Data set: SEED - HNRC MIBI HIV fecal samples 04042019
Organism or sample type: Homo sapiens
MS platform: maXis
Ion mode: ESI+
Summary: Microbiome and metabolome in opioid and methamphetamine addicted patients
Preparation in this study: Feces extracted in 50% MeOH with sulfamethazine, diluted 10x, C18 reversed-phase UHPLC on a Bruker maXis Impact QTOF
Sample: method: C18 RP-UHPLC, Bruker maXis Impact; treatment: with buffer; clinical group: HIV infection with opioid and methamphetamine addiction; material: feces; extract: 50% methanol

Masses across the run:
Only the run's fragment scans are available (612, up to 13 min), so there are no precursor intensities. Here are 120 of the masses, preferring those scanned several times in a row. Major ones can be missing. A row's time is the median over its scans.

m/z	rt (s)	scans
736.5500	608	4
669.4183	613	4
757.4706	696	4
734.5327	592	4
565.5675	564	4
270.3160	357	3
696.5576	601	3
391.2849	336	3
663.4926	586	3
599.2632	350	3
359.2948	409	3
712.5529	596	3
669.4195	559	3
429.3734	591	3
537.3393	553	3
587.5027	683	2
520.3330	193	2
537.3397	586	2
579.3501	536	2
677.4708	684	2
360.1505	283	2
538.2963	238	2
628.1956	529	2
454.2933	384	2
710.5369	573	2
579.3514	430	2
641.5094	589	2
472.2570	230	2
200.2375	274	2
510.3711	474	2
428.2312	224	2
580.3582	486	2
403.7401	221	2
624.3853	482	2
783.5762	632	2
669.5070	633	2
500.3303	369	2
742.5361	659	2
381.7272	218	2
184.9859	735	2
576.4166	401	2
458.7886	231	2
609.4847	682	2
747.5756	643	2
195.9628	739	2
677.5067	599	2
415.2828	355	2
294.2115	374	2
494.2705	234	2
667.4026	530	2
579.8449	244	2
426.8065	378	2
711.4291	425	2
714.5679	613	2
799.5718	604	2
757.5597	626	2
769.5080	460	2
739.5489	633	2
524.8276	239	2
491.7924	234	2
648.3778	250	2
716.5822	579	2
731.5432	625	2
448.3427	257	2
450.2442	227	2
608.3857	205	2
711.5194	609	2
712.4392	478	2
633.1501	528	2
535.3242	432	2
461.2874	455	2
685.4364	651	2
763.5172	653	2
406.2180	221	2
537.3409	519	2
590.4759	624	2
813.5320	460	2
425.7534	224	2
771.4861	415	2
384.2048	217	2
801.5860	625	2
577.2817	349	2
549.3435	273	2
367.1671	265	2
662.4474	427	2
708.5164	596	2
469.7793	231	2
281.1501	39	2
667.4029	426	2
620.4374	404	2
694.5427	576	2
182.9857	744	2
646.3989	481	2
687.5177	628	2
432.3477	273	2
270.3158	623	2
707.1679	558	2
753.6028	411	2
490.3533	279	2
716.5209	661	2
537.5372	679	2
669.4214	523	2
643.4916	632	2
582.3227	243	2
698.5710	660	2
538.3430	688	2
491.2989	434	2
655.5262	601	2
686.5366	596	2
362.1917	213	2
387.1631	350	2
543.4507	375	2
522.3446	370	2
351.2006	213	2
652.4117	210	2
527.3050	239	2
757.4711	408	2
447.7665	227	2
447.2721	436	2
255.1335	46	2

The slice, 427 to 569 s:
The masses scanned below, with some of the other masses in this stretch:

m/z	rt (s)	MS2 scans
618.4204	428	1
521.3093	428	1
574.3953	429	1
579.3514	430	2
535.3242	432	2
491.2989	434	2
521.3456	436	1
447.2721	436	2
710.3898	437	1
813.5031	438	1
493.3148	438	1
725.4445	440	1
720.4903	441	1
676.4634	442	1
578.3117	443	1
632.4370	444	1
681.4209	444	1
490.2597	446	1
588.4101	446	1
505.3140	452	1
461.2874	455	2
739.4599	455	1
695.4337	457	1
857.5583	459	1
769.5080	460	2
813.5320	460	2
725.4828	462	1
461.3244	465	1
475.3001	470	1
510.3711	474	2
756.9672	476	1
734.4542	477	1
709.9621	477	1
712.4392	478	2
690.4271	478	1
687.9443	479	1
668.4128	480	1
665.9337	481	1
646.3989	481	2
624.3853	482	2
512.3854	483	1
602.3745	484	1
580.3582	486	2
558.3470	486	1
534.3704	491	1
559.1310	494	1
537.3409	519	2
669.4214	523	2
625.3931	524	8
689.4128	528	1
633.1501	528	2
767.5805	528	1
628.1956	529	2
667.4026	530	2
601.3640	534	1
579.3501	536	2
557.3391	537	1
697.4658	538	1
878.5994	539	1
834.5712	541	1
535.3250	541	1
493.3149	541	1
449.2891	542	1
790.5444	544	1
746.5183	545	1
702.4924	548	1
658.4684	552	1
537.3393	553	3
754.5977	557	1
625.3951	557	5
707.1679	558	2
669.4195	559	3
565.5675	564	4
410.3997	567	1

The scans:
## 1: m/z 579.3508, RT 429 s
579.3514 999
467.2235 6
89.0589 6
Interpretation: The ion is C30H52NaO9+. Another ion of the same compound would help confirm this.

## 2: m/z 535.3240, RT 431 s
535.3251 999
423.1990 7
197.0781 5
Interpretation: Ion formula probably C28H48NaO8+. A better scan would help confirm this. Estimated probability 0.70.
Assigned peaks:
  535.3251 precursor
  423.1990 C20H32NaO8+ loss of C8H16
  197.0781 C8H14NaO4+

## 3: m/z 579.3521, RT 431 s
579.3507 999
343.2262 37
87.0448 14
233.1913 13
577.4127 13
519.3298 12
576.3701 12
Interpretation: The ion is C30H52NaO9+. Another ion of the same compound would help confirm this.

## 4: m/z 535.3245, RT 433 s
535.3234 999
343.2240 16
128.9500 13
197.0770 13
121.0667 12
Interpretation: Ion formula probably C28H48NaO8+. A better scan would help confirm this.

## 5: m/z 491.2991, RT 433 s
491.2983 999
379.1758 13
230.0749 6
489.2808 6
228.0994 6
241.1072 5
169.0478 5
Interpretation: Ion formula probably C26H44NaO7+. A better scan would help confirm this.

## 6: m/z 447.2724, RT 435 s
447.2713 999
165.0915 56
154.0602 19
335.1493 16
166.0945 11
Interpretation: Ion C24H40NaO6+, likely [M+Na]+ of C24H40O6; structure open. Estimated probability 0.77.
Structure candidates for C24H40O6 [M+Na]+, most likely first:
  CC(=O)OCCOCCOCCOCCOc1ccc(C(C)(C)CC(C)(C)C)cc1 (in silico) 0.16
  other 0.84
Assigned peaks:
  447.2713 precursor
  165.0915 C10H13O2+

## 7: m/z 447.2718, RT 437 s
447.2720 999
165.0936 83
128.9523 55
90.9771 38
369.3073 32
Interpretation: The ion is C24H40NaO6+. A better scan would help confirm this.

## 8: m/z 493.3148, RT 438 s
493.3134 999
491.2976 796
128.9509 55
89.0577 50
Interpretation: Ion formula probably C26H46NaO7+. A better scan would help confirm this.

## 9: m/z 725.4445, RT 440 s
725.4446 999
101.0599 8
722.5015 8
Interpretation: Ion formula probably C43H67O5P2+. A better scan would help confirm this. Estimated probability 0.79.
Assigned peaks:
  725.4446 precursor
  101.0599 C5H9O2+

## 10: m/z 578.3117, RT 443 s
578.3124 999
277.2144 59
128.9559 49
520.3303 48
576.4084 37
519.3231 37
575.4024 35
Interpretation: Ion formula probably C29H49NNaO7S+. Another ion of the same compound would help confirm this.

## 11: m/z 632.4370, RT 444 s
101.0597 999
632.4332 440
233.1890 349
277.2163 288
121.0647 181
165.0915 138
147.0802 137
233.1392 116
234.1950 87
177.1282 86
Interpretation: Ion C33H62NO10+, likely [M+NH4]+ of C33H58O10; structure open. Estimated probability 0.97.
Structure candidates for C33H58O10 [M+NH4]+, most likely first:
  CCC(=O)OCCOCCOCCOCCOCCOCCOCCOCCOc1ccc(C(C)(C)CC(C)(C)C)cc1 (in silico) 0.08
  CCCCCCCCc1ccc(OCCOCCOCCOCCOCCOCCOCCOCCC(=O)OCC)cc1 0.03
  other 0.89
Assigned peaks:
  632.4332 precursor
  277.2163 C18H29O2+
  233.1392 C11H21O5+
  177.1282 C12H17O+
  165.0915 C10H13O2+
  147.0802 C10H11O+
  121.0647 C8H9O+
  101.0597 C5H9O2+

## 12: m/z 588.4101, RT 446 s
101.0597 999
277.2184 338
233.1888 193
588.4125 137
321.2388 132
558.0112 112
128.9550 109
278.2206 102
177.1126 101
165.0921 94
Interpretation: Ion formula probably C31H58NO9+. A better scan would help confirm this. Estimated probability 0.80.
Assigned peaks:
  588.4125 precursor
  165.0921 C10H13O2+
  101.0597 C5H9O2+

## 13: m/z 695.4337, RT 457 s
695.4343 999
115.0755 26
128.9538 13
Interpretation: Ion C36H64NaO11+, likely [M+Na]+ of C36H64O11; structure open. Another ion of the same compound would help confirm this. Estimated probability 0.84.
Assigned peaks:
  695.4343 precursor
  115.0755 C6H11O2+

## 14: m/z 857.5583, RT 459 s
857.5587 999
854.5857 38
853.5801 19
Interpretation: Ion formula probably C44H82NaO14+. Another ion of the same compound would help confirm this.

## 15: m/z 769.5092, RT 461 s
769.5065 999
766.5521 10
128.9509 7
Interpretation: Ion formula probably C40H74NaO12+. Another ion of the same compound would help confirm this.

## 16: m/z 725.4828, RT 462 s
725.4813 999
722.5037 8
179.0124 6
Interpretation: The ion is C38H70NaO11+. Another ion of the same compound would help confirm this.

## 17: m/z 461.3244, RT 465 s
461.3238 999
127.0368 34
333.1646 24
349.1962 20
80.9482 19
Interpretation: The ion is C26H46NaO5+. A better scan would help confirm this.

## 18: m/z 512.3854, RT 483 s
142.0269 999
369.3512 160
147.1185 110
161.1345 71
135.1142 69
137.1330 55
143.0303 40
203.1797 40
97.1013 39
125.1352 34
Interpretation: Ion C29H55NO4P+, likely [M+H]+ of C29H54NO4P; structure open. Estimated probability 0.79. Likely class: Steroids and steroid derivatives.
Structure candidates for C29H54NO4P [M+H]+, most likely first:
  CC(C)CCCC(C)C1CCC2C3CCC4CC(OP(=O)(O)OCCN)CCC4(C)C3CCC12C (in silico) 0.16
  other 0.84
Assigned peaks:
  369.3512 C27H45+
  142.0269 C2H9NO4P+
  137.1330 C10H17+

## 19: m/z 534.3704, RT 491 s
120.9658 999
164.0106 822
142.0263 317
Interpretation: Ion C29H54NNaO4P+, likely [M+Na]+ of C29H54NO4P; structure open. Estimated probability 0.87. Likely class: Steroids and steroid derivatives.
Structure candidates for C29H54NO4P [M+Na]+, most likely first:
  CC(C)CCCC(C)C1CCC2C3CCC4CC(OP(=O)(O)OCCN)CCC4(C)C3CCC12C (in silico) 0.21
  other 0.79

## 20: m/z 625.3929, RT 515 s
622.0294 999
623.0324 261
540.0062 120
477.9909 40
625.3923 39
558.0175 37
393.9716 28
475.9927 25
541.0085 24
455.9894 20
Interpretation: Ion formula probably C34H57O10+. The call may need more than this one scan. Much of the strong signal is not assigned to this ion.

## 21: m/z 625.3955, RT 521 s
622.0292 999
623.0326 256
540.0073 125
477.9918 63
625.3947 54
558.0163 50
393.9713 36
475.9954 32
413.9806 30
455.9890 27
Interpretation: Ion formula probably C34H57O10+. The call may need more than this one scan. Much of the strong signal is not assigned to this ion.

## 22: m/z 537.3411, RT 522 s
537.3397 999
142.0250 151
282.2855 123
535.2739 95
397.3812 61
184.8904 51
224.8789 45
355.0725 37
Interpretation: Ion formula probably C28H50NaO8+. Another ion of the same compound would help confirm this.

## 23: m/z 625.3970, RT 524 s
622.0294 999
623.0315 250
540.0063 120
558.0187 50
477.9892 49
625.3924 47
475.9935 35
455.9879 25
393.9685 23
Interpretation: Ion formula probably C34H57O10+. The call may need more than this one scan. Much of the strong signal is not assigned to this ion.

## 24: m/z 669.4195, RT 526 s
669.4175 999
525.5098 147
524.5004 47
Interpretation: The ion is C34H62NaO11+. Another ion of the same compound would help confirm this.

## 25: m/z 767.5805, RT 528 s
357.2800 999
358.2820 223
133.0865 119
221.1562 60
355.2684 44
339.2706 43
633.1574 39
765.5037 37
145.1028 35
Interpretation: Ion C48H79O7+, likely [M+H]+ of C48H78O7; structure open. Estimated probability 0.89. Likely class: Steroids and steroid derivatives. A better scan would help confirm this.
Structure candidates for C48H78O7 [M+H]+, most likely first:
  CC(CCC(=O)OC1CCC2(C)C(C1)CC(O)C1C2CCC2(C)C(C(C)CCC(=O)O)CCC12)C1CCC2C3C(O)CC4CC(O)CCC4(C)C3CCC12C 0.11
  CC(CCC(=O)O)C1CCC2C3C(O)CC4CC(OC(=O)CCC(C)C5CCC6C7CCC8CC(O)CCC8(C)C7CC(O)C56C)CCC4(C)C3CCC12C 0.03
  CC(CCC(=O)OC1CCC2(C)C(CCC3C2CC(O)C2(C)C(C(C)CCC(=O)O)CCC32)C1)C1CCC2C3CCC4CC(O)CCC4(C)C3CC(O)C12C 0.03
  CC(CCC(=O)OC1CCC2(C)C(CCC3C2CC(O)C2(C)C(C(C)CCC(=O)O)CCC32)C1)C1CCC2C3C(O)CC4CC(O)CCC4(C)C3CCC12C 0.03
  other 0.80
Assigned peaks:
  357.2800 C24H37O2+

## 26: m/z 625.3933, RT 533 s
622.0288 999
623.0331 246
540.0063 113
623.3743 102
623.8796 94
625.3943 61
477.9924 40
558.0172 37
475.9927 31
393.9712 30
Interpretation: Ion formula probably C34H57O10+. The call may need more than this one scan. Much of the strong signal is not assigned to this ion.

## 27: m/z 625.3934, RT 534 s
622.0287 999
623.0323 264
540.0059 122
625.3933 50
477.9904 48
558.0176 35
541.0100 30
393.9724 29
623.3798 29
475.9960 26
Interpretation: Ion formula probably C34H57O10+. The call may need more than this one scan. Much of the strong signal is not assigned to this ion.

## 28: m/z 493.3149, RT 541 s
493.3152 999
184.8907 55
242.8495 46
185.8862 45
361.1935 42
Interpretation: Ion formula probably C26H46NaO7+. Another ion of the same compound would help confirm this.

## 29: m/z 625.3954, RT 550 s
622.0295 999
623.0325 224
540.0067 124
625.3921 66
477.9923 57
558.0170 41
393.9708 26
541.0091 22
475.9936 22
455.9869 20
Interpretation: Ion formula probably C34H57O10+. The call may need more than this one scan. Much of the strong signal is not assigned to this ion.

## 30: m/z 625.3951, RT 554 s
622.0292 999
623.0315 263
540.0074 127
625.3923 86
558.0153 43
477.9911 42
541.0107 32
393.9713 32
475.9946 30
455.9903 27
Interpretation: Ion formula probably C34H57O10+. The call may need more than this one scan. Much of the strong signal is not assigned to this ion.

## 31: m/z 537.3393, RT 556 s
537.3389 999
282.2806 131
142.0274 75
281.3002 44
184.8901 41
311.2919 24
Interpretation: Ion formula probably C28H50NaO8+. Another ion of the same compound would help confirm this.

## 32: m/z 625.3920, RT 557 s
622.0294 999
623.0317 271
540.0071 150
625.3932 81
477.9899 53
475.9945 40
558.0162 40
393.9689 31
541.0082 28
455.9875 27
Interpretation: Ion formula probably C32H58NaO10+. Another ion of the same compound would help confirm this. Much of the strong signal is not assigned to this ion.

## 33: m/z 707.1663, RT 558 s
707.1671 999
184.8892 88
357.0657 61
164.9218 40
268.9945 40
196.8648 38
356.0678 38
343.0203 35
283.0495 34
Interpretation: Reads as siloxane background ion. A better scan would help confirm this. Estimated probability 0.90.

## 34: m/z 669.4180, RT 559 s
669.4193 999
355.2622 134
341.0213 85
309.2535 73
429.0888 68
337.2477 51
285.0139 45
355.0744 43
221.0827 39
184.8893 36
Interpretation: Ion formula probably C34H62NaO11+. Another ion of the same compound would help confirm this.

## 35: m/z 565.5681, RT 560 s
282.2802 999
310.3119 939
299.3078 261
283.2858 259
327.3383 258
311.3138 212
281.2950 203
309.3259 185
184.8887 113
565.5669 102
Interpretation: [M+H]+ of C36H72N2O2; probably N-[2-(hexadecanoylamino)ethyl]octadecanamide, CCCCCCCCCCCCCCCCCC(=O)NCCNC(=O)CCCCCCCCCCCCCCC or a near isomer.

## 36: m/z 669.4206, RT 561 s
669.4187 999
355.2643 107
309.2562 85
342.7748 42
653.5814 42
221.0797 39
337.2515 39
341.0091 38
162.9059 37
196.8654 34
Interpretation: Ion formula probably C34H62NaO11+. Another ion of the same compound would help confirm this.

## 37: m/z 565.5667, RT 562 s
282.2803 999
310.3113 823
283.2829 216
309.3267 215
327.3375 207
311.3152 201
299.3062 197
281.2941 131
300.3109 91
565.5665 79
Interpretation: [M+H]+ of C36H72N2O2; probably N-[2-(hexadecanoylamino)ethyl]octadecanamide, CCCCCCCCCCCCCCCCCC(=O)NCCNC(=O)CCCCCCCCCCCCCCC or a near isomer. Estimated probability 0.73. Likely class: Fatty Acyls.
Assigned peaks:
  565.5665 precursor
  327.3375 C20H43N2O+
  310.3113 C20H40NO+
  309.3267 C20H41N2+
  299.3062 C18H39N2O+
  282.2803 C18H36NO+

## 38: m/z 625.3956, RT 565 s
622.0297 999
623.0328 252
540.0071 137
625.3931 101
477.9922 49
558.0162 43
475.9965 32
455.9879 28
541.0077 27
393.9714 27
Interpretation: Ion formula probably C34H57O10+. The call may need more than this one scan. Much of the strong signal is not assigned to this ion.

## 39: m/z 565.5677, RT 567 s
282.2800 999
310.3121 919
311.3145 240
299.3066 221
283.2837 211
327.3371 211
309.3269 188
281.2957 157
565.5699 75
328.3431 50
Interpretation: [M+H]+ of C36H72N2O2; probably N-[2-(hexadecanoylamino)ethyl]octadecanamide, CCCCCCCCCCCCCCCCCC(=O)NCCNC(=O)CCCCCCCCCCCCCCC or a near isomer. Estimated probability 0.73. Likely class: Fatty Acyls.
Assigned peaks:
  565.5699 precursor
  327.3371 C20H43N2O+
  309.3269 C20H41N2+
  299.3066 C18H39N2O+
  282.2800 C18H36NO+
  281.2957 C18H37N2+

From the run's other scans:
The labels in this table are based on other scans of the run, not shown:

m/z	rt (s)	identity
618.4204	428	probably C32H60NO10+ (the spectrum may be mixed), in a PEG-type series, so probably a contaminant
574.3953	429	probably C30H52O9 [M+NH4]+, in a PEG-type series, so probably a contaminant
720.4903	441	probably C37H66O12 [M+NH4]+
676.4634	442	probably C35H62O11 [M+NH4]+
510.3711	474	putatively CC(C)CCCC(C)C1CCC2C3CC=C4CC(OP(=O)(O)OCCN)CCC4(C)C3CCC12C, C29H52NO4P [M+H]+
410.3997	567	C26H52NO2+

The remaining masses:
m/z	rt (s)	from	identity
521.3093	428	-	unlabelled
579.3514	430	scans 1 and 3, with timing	probably [M+Na]+ of the molecule that gives 574.3953 (C30H52O9), in a PEG-type series, so probably a contaminant
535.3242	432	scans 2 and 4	tentatively C28H48NaO8+
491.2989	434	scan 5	tentatively C26H44NaO7+
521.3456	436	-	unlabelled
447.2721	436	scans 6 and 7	probably C24H40O6 [M+Na]+
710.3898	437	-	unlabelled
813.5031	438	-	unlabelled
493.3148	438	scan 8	tentatively C26H46NaO7+
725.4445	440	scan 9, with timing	tentatively C43H67O5P2+, though it may just be [M+Na]+ of the molecule that gives 720.4903 (C37H66O12)
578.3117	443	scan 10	tentatively C29H49NNaO7S+
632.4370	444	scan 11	probably C33H58O10 [M+NH4]+
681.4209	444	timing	probably [M+Na]+ of the molecule that gives 676.4634 (C35H62O11)
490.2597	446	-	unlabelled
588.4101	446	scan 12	tentatively C31H58NO9+
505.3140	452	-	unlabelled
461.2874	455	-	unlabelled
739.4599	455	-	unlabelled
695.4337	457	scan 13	probably C36H64O11 [M+Na]+
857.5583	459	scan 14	tentatively C44H82NaO14+
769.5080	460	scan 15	tentatively C40H74NaO12+
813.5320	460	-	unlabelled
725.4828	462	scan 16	probably C38H70NaO11+
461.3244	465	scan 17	probably C26H46NaO5+
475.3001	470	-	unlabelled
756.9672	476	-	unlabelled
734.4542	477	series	likely a PEG-type polymer or detergent, one of a series 44.026 Da apart in neutral mass
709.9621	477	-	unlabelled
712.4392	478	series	likely a PEG-type polymer or detergent, one of a series 44.026 Da apart in neutral mass
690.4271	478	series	likely a PEG-type polymer or detergent, one of a series 44.026 Da apart in neutral mass
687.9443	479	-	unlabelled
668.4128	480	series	likely a PEG-type polymer or detergent, one of a series 44.026 Da apart in neutral mass
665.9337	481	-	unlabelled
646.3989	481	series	likely a PEG-type polymer or detergent, one of a series 44.026 Da apart in neutral mass
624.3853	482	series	likely a PEG-type polymer or detergent, one of a series 44.026 Da apart in neutral mass
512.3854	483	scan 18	probably C29H54NO4P [M+H]+
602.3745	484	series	likely a PEG-type polymer or detergent, one of a series 44.026 Da apart in neutral mass
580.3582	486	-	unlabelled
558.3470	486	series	likely a PEG-type polymer or detergent, one of a series 44.026 Da apart in neutral mass
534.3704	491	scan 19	probably C29H54NO4P [M+Na]+
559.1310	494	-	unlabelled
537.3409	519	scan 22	tentatively C28H50NaO8+
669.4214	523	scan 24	probably C34H62NaO11+
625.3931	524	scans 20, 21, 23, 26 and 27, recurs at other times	tentatively C34H57O10+ (the spectrum may be mixed) (perhaps background, or a peak's tail)
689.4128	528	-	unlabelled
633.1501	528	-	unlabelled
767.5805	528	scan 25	probably C48H78O7 [M+H]+
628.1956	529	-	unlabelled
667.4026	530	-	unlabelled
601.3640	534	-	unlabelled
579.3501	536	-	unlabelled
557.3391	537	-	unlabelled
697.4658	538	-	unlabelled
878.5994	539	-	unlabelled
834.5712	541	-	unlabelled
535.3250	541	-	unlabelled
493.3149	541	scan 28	tentatively C26H46NaO7+
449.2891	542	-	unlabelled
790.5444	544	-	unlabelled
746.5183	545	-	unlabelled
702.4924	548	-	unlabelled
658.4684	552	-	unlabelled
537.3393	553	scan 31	tentatively C28H50NaO8+
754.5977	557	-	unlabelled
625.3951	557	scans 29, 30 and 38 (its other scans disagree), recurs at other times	tentatively C34H57O10+ (the spectrum may be mixed) (perhaps background, or a peak's tail)
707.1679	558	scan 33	probably a siloxane background ion
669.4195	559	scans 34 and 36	tentatively C34H62NaO11+
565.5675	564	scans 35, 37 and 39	likely N-[2-(hexadecanoylamino)ethyl]octadecanamide or an isomer, C36H72N2O2 [M+H]+, usually a lab contaminant

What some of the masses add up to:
- At 429 s, 2 masses probably come from one molecule, C30H52O9, in a PEG-type series, so probably a contaminant: 574.3953 [M+NH4]+ and 579.3514 [M+Na]+.
- At 442 s, 2 masses probably come from one molecule, C35H62O11: 676.4634 [M+NH4]+ and 681.4209 [M+Na]+.